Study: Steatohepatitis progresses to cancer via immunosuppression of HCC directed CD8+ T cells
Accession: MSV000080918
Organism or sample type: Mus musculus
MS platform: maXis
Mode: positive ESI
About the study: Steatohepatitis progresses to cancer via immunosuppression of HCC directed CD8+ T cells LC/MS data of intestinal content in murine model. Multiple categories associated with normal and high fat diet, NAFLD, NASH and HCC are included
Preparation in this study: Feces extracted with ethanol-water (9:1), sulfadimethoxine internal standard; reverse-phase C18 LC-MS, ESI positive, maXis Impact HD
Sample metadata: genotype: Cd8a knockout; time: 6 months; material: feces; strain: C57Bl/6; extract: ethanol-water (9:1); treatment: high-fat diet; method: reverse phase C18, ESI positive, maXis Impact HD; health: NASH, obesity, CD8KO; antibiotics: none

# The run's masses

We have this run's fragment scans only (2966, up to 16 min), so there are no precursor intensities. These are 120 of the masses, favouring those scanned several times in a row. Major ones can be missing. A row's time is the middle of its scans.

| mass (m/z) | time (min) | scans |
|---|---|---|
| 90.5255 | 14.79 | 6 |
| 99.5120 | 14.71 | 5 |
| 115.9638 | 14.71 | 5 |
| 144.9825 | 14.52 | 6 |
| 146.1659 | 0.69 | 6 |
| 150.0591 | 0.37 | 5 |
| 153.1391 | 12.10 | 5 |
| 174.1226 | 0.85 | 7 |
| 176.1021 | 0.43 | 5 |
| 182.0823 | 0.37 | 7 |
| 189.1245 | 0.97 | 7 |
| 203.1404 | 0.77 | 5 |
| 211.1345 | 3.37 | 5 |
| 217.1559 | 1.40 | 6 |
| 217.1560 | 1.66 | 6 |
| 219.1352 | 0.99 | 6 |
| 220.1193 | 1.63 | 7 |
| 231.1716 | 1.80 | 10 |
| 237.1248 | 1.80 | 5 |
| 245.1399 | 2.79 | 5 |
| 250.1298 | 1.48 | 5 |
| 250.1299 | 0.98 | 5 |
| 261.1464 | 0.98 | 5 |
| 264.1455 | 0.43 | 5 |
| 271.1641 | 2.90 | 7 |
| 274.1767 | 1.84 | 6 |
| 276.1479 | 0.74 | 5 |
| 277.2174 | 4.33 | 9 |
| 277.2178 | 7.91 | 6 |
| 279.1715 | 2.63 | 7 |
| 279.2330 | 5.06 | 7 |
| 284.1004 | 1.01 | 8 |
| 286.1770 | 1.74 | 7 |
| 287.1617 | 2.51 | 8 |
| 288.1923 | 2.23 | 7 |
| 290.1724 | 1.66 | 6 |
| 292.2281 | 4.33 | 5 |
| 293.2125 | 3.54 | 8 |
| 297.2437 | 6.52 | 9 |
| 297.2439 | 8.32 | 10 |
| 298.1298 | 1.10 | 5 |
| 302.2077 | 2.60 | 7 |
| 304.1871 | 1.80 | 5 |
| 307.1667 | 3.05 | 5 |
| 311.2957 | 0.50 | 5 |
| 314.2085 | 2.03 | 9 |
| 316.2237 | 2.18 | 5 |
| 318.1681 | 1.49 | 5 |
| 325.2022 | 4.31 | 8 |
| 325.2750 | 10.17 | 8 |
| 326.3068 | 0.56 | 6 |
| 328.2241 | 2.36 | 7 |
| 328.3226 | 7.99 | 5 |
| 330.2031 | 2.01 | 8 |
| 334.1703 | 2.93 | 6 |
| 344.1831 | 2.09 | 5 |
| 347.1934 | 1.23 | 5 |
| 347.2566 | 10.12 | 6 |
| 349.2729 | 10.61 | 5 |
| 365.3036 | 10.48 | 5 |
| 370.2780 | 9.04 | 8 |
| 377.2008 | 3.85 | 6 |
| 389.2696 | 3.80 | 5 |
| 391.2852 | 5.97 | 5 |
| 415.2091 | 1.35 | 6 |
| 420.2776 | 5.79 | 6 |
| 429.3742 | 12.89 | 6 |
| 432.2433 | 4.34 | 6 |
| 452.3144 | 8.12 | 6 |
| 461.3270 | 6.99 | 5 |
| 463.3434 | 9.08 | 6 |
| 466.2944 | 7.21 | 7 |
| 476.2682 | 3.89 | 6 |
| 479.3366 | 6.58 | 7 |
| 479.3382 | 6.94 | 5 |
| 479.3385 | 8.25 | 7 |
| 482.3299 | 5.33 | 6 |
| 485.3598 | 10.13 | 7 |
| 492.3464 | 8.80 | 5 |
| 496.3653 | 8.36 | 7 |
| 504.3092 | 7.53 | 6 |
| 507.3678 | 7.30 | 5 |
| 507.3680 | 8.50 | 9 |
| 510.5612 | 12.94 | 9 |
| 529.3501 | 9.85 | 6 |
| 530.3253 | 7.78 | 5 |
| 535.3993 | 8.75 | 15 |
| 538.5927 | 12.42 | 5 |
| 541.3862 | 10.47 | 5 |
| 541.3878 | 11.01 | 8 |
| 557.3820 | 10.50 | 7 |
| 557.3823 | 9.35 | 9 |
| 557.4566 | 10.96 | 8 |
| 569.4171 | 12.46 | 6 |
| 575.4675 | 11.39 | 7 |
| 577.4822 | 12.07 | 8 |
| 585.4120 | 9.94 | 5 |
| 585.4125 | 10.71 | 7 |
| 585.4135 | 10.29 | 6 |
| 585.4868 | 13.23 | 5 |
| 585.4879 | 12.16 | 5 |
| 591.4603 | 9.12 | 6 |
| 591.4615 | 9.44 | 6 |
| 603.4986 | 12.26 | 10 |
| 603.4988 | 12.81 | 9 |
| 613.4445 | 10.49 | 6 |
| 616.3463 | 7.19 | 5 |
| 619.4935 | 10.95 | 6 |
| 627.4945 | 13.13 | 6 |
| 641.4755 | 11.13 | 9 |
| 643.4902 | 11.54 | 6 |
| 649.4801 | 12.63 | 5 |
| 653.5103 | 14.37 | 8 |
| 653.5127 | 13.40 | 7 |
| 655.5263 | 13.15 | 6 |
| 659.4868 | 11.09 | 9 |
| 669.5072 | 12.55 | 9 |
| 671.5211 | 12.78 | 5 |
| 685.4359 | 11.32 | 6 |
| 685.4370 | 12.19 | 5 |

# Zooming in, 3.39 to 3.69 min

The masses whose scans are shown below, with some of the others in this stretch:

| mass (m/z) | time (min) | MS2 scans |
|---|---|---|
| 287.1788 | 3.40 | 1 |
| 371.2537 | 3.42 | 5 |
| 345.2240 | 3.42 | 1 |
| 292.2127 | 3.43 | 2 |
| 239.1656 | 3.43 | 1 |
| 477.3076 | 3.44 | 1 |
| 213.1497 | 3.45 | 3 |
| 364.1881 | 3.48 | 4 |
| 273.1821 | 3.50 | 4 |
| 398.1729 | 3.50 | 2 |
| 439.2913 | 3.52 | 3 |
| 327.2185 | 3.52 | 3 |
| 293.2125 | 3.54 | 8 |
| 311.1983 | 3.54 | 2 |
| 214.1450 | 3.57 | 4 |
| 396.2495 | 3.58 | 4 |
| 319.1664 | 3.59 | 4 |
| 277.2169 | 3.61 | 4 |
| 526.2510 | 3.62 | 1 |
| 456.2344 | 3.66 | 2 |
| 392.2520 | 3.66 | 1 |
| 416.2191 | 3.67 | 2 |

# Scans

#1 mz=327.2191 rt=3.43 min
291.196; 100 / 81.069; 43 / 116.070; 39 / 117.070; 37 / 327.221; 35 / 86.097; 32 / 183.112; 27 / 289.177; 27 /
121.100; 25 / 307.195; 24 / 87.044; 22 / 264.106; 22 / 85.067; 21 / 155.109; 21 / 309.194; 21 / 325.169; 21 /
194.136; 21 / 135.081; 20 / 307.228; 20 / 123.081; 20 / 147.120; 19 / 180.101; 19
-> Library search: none. No confident formula. Precursor loses 2 H2O to 291.196. By mass alone: 117.070 C9H9+, 116.070 C5H10NO2+, 87.044 C4H7O2+, 86.097 C5H12N+. Commonly read as 86.097 (leucine or isoleucine immonium), though other structures fit.

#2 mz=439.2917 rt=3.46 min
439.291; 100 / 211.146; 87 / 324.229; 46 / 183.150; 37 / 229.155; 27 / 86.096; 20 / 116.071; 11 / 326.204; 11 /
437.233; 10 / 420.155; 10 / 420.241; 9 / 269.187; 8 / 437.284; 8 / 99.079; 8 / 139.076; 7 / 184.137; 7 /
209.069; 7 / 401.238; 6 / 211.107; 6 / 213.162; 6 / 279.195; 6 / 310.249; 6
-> Tentative composition C22H39N4O5+.
Peaks: 86.096 C5H12N+; 99.079 C6H11O+; 116.071 C5H10NO2+; 139.076 C8H11O2+; 183.150 C10H19N2O+; 209.069 C13H9N2O+; 211.107 C10H15N2O3+; 229.155 C11H21N2O3+; 279.195 C17H27O3+ (C5H12N4O2 lost); 310.249 C17H32N3O2+ (C5H7NO3 lost); 324.229 C17H30N3O3+ (C5H9NO2 lost); 326.204 C16H28N3O4+ (C6H11NO lost); 439.291 precursor

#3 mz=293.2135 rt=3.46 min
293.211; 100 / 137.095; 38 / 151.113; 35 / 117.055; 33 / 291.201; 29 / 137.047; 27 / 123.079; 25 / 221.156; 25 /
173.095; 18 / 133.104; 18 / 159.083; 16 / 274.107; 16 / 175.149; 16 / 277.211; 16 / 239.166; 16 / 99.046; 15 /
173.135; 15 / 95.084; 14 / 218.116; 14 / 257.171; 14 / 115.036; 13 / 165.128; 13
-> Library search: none. No confident formula. By mass alone: 151.113 C10H15O+.

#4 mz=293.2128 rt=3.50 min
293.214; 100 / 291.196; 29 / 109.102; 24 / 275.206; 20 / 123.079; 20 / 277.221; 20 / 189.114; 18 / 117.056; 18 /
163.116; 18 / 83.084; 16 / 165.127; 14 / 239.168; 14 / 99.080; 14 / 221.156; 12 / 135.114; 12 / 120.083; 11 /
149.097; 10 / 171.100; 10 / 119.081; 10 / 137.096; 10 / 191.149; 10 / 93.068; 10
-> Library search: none. No confident formula. By mass alone: 109.102 C8H13+, 83.084 C6H11+.

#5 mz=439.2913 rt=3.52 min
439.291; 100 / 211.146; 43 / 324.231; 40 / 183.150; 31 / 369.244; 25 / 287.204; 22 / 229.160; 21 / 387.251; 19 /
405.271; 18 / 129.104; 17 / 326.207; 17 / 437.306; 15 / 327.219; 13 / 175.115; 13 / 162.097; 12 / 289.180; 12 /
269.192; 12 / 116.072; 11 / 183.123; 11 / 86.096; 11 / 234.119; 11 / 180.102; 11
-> C22H39N4O5+; most likely C22H38N4O5 as [M+H]+. No structure assigned. Likely class: Polypeptides. A better scan would help confirm this.
Possible structures for C22H38N4O5 [M+H]+ (probability): CCC(C)C(N)C(=O)N1CCCC1C(=O)NC(CC(C)C)C(=O)N1CCCC1C(=O)O (in silico) (4%); CC(C)CC(N)C(=O)N1CCCC1C(=O)NC(CC(C)C)C(=O)N1CCCC1C(=O)O (in silico) (4%); CCC(C)C(NC(=O)C1CCCN1C(=O)C(N)CC(C)C)C(=O)N1CCCC1C(=O)O (in silico) (3%); other (89%)
Peaks: 86.096 C5H12N+; 116.072 C5H10NO2+; 129.104 C6H13N2O+; 180.102 C10H14NO2+; 183.123 C8H15N4O+; 183.150 C10H19N2O+; 211.146 C16H19+; 229.160 C16H21O+; 269.192 C19H25O+; 289.180 C18H25O3+ (C4H14N4O2 lost); 326.207 C16H28N3O4+ (C6H11NO lost); 439.291 precursor

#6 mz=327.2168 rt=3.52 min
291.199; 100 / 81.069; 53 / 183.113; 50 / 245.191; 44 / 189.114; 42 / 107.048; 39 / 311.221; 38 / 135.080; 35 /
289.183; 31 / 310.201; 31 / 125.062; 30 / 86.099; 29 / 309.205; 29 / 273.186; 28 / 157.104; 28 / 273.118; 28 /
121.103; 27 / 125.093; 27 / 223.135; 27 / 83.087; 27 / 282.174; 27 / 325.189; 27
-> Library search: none. No confident formula. Precursor loses H2O to 309.205, 3 H2O to 273.186. By mass alone: 83.087 C6H11+.

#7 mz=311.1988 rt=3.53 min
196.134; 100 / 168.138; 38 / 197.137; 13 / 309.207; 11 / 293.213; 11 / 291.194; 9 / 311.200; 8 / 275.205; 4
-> C16H27N2O4+; most likely C16H26N2O4 as [M+H]+. No structure assigned. Likely class: Carboxylic acids and derivatives.
Possible structures for C16H26N2O4 [M+H]+ (probability): CC(C)(C)CC(=O)N1CCCC1C(=O)N1CCC(C(=O)O)C1 (13%); CCCCCC(=O)N1CCCC1C(=O)N1CCCC1C(=O)O (in silico) (6%); other (81%)
Peaks: 168.138 C10H18NO+ (C6H9NO3 lost); 196.134 C11H18NO2+ (C5H9NO2 lost); 311.200 precursor

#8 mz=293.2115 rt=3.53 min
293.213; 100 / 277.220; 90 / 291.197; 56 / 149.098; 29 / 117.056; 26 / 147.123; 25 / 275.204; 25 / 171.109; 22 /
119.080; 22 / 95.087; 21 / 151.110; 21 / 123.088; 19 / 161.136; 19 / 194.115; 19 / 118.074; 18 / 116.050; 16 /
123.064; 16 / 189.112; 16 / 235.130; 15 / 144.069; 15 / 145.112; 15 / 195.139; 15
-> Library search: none. No confident formula. By mass alone: 95.087 C7H11+.

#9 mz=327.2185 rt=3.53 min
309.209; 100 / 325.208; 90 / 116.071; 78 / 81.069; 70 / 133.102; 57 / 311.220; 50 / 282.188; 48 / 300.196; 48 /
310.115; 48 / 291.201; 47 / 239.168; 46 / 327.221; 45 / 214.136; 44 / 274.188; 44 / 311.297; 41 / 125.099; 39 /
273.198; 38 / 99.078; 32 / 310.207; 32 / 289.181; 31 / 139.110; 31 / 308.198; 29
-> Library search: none. No confident formula. Precursor loses H2O to 309.209. By mass alone: 133.102 C10H13+, 116.071 C5H10NO2+.

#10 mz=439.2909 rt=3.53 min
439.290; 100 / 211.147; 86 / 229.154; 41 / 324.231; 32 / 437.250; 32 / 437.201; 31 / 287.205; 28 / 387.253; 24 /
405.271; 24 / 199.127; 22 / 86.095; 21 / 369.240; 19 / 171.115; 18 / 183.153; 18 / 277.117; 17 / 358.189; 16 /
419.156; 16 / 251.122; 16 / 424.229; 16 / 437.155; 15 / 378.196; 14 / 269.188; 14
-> C22H39N4O5+; most likely C22H38N4O5 as [M+H]+. No structure assigned. Likely class: Polypeptides. A better scan would help confirm this.
Possible structures for C22H38N4O5 [M+H]+ (probability): CCC(C)C(N)C(=O)N1CCCC1C(=O)NC(CC(C)C)C(=O)N1CCCC1C(=O)O (in silico) (4%); CC(C)CC(N)C(=O)N1CCCC1C(=O)NC(CC(C)C)C(=O)N1CCCC1C(=O)O (in silico) (4%); CCC(C)C(NC(=O)C1CCCN1C(=O)C(N)CC(C)C)C(=O)N1CCCC1C(=O)O (in silico) (3%); other (89%)
Peaks: 86.095 C5H12N+; 171.115 C13H15+; 211.147 C16H19+; 229.154 C11H21N2O3+; 287.205 C13H27N4O3+ (C9H12O2 lost); 369.240 C19H33N2O5+ (C3H6N2 lost); 439.290 precursor

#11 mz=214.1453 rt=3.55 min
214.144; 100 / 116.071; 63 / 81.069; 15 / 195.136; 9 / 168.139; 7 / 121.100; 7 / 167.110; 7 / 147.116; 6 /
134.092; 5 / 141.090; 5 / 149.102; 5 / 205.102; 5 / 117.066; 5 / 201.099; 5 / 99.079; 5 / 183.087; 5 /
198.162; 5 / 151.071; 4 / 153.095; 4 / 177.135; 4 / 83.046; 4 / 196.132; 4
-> C11H20NO3+; most likely C11H19NO3 as [M+H]+. No structure assigned.
Peaks: 81.069 C6H9+ (C5H11NO3 lost); 99.079 C6H11O+ (C5H9NO2 lost); 116.071 C5H10NO2+ (C6H10O lost); 121.100 C9H13+ (C2H7NO3 lost); 141.090 C8H13O2+ (C3H7NO lost); 168.139 C10H18NO+ (CH2O2 lost); 196.132 C11H18NO2+ (H2O lost); 214.144 precursor

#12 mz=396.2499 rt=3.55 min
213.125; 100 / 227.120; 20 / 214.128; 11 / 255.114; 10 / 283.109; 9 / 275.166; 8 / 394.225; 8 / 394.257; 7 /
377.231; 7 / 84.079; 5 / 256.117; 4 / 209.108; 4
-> C20H34N3O5+; most likely C20H33N3O5 as [M+H]+. No structure assigned. A better scan would help confirm this.
Peaks: 84.079 C5H10N+; 209.108 C14H13N2+; 275.166 C17H23O3+ (C3H11N3O2 lost)

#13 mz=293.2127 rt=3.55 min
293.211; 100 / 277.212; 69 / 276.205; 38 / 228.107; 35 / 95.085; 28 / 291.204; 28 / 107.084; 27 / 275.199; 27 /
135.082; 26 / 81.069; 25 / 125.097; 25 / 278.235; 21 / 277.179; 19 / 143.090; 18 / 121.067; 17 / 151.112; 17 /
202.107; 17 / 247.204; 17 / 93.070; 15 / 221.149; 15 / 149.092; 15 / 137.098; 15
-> Tentative composition C18H29O3+.

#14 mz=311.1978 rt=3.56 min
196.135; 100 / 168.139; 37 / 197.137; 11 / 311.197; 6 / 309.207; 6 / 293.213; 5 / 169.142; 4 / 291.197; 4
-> C16H27N2O4+; most likely C16H26N2O4 as [M+H]+. No structure assigned. Likely class: Carboxylic acids and derivatives.
Possible structures for C16H26N2O4 [M+H]+ (probability): CC(C)(C)CC(=O)N1CCCC1C(=O)N1CCC(C(=O)O)C1 (13%); CCCCCC(=O)N1CCCC1C(=O)N1CCCC1C(=O)O (in silico) (6%); other (81%)
Peaks: 168.139 C10H18NO+ (C6H9NO3 lost); 196.135 C11H18NO2+ (C5H9NO2 lost); 311.197 precursor

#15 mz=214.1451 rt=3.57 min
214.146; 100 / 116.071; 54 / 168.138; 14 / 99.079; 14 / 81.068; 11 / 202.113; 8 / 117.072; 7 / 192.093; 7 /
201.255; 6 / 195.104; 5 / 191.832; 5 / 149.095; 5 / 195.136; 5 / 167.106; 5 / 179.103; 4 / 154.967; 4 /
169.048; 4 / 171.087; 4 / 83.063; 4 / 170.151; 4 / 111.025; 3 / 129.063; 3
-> C11H20NO3+; most likely C11H19NO3 as [M+H]+. No structure assigned. Likely class: Carboxylic acids and derivatives.
Peaks: 81.068 C6H9+ (C5H11NO3 lost); 99.079 C6H11O+ (C5H9NO2 lost); 116.071 C5H10NO2+ (C6H10O lost); 149.095 C10H13O+; 167.106 C10H15O2+ (CH5NO lost); 168.138 C10H18NO+ (CH2O2 lost)

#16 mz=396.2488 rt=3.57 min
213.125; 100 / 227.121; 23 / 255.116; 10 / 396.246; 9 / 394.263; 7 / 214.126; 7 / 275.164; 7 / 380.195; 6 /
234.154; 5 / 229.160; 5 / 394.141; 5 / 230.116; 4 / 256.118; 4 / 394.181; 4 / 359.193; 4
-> C20H34N3O5+; most likely C20H33N3O5 as [M+H]+. No structure assigned. A better scan would help confirm this.
Peaks: 213.125 C10H17N2O3+ (C10H17NO2 lost); 229.160 C16H21O+ (C4H13N3O4 lost); 275.164 C17H23O3+ (C3H11N3O2 lost); 396.246 precursor

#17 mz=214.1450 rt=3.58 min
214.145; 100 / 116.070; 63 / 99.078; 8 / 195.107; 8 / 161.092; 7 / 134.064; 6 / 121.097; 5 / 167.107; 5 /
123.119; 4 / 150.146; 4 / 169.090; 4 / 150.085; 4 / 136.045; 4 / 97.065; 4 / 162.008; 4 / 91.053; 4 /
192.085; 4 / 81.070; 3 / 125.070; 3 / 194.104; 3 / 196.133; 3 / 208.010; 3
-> C11H20NO3+; most likely C11H19NO3 as [M+H]+. No structure assigned. Likely class: Carboxylic acids and derivatives.
Peaks: 81.070 C6H9+ (C5H11NO3 lost); 91.053 C7H7+; 97.065 C6H9O+ (C5H11NO2 lost); 116.070 C5H10NO2+ (C6H10O lost); 167.107 C10H15O2+ (CH5NO lost); 196.133 C11H18NO2+ (H2O lost); 214.145 precursor

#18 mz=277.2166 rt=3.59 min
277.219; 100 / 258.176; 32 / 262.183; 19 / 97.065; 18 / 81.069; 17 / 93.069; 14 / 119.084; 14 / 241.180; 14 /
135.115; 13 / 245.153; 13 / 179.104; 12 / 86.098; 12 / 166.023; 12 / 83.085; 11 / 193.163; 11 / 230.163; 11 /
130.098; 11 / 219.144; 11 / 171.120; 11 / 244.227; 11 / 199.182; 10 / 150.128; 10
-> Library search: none. No confident formula. By mass alone: 86.098 C5H12N+, 83.085 C6H11+. Commonly read as 86.098 (leucine or isoleucine immonium), though other structures fit.

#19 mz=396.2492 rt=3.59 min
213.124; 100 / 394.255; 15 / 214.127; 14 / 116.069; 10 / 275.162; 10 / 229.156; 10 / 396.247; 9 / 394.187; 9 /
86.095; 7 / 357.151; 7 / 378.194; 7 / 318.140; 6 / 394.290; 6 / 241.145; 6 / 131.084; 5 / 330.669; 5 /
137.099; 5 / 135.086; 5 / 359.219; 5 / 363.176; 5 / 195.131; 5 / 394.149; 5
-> C20H34N3O5+; most likely C20H33N3O5 as [M+H]+. No structure assigned. A better scan would help confirm this.
Peaks: 86.095 C5H12N+; 116.069 C5H10NO2+; 131.084 C10H11+; 213.124 C10H17N2O3+ (C10H17NO2 lost); 241.145 C13H21O4+ (C7H13N3O lost); 396.247 precursor

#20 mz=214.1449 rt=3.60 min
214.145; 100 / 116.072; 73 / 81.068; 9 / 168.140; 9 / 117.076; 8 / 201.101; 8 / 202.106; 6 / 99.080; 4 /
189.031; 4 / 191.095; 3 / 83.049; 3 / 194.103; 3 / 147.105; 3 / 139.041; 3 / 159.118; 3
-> C11H20NO3+; most likely C11H19NO3 as [M+H]+. No structure assigned. A better scan would help confirm this.
Peaks: 81.068 C6H9+ (C5H11NO3 lost); 83.049 C5H7O+ (C6H13NO2 lost); 99.080 C6H11O+ (C5H9NO2 lost); 116.072 C5H10NO2+ (C6H10O lost); 168.140 C10H18NO+ (CH2O2 lost); 214.145 precursor

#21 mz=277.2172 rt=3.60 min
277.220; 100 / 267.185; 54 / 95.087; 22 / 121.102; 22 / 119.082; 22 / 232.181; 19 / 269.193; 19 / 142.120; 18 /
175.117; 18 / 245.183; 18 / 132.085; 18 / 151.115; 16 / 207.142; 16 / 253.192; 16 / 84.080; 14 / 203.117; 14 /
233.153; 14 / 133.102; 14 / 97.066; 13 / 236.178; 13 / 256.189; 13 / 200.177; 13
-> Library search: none. No confident formula. By mass alone: 121.102 C9H13+, 97.066 C6H9O+, 95.087 C7H11+, 84.080 C5H10N+. Commonly read as 84.080 (lysine or pipecolate immonium), though other structures fit.

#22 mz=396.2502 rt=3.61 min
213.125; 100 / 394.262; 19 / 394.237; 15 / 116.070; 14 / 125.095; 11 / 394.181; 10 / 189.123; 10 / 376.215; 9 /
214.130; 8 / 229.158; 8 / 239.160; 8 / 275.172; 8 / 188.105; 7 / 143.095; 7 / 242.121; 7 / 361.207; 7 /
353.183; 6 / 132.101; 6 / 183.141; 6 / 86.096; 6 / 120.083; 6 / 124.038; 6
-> C20H34N3O5+; most likely C20H33N3O5 as [M+H]+. No structure assigned. A better scan would help confirm this.
Peaks: 86.096 C5H12N+; 116.070 C5H10NO2+; 124.038 C6H6NO2+; 125.095 C8H13O+; 132.101 C6H14NO2+; 188.105 C12H14NO+; 189.123 C8H17N2O3+; 229.158 C16H21O+ (C4H13N3O4 lost); 239.160 C9H23N2O5+ (C11H11N lost)

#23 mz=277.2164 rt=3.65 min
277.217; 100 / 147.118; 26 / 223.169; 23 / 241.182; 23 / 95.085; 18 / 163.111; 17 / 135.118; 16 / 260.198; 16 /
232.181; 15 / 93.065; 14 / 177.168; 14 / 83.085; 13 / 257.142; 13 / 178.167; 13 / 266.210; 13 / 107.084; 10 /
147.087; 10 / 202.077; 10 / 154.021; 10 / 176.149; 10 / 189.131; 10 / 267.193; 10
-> Tentative composition C18H29O2+.

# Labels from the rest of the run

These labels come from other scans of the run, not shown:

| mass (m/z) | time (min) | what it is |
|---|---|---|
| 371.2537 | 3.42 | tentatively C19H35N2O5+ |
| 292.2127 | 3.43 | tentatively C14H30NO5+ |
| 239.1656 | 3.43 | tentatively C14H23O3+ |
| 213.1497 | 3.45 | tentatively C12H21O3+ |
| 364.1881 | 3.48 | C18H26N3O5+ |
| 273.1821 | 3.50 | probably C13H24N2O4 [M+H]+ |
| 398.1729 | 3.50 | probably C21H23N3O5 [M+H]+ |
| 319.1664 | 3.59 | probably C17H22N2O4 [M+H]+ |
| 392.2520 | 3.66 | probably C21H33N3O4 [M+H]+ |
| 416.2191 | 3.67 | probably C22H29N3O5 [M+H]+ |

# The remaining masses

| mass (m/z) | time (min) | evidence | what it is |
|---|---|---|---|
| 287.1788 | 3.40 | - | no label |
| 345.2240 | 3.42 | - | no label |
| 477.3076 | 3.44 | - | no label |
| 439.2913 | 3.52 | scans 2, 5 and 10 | probably C22H38N4O5 [M+H]+ |
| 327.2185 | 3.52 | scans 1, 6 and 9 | no label |
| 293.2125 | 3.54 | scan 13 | tentatively C18H29O3+ |
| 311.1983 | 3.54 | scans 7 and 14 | probably C16H26N2O4 [M+H]+ |
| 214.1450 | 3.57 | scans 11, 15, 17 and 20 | probably C11H19NO3 [M+H]+ |
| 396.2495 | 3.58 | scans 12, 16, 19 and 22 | probably C20H33N3O5 [M+H]+ |
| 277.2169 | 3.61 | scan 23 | tentatively C18H29O2+ |
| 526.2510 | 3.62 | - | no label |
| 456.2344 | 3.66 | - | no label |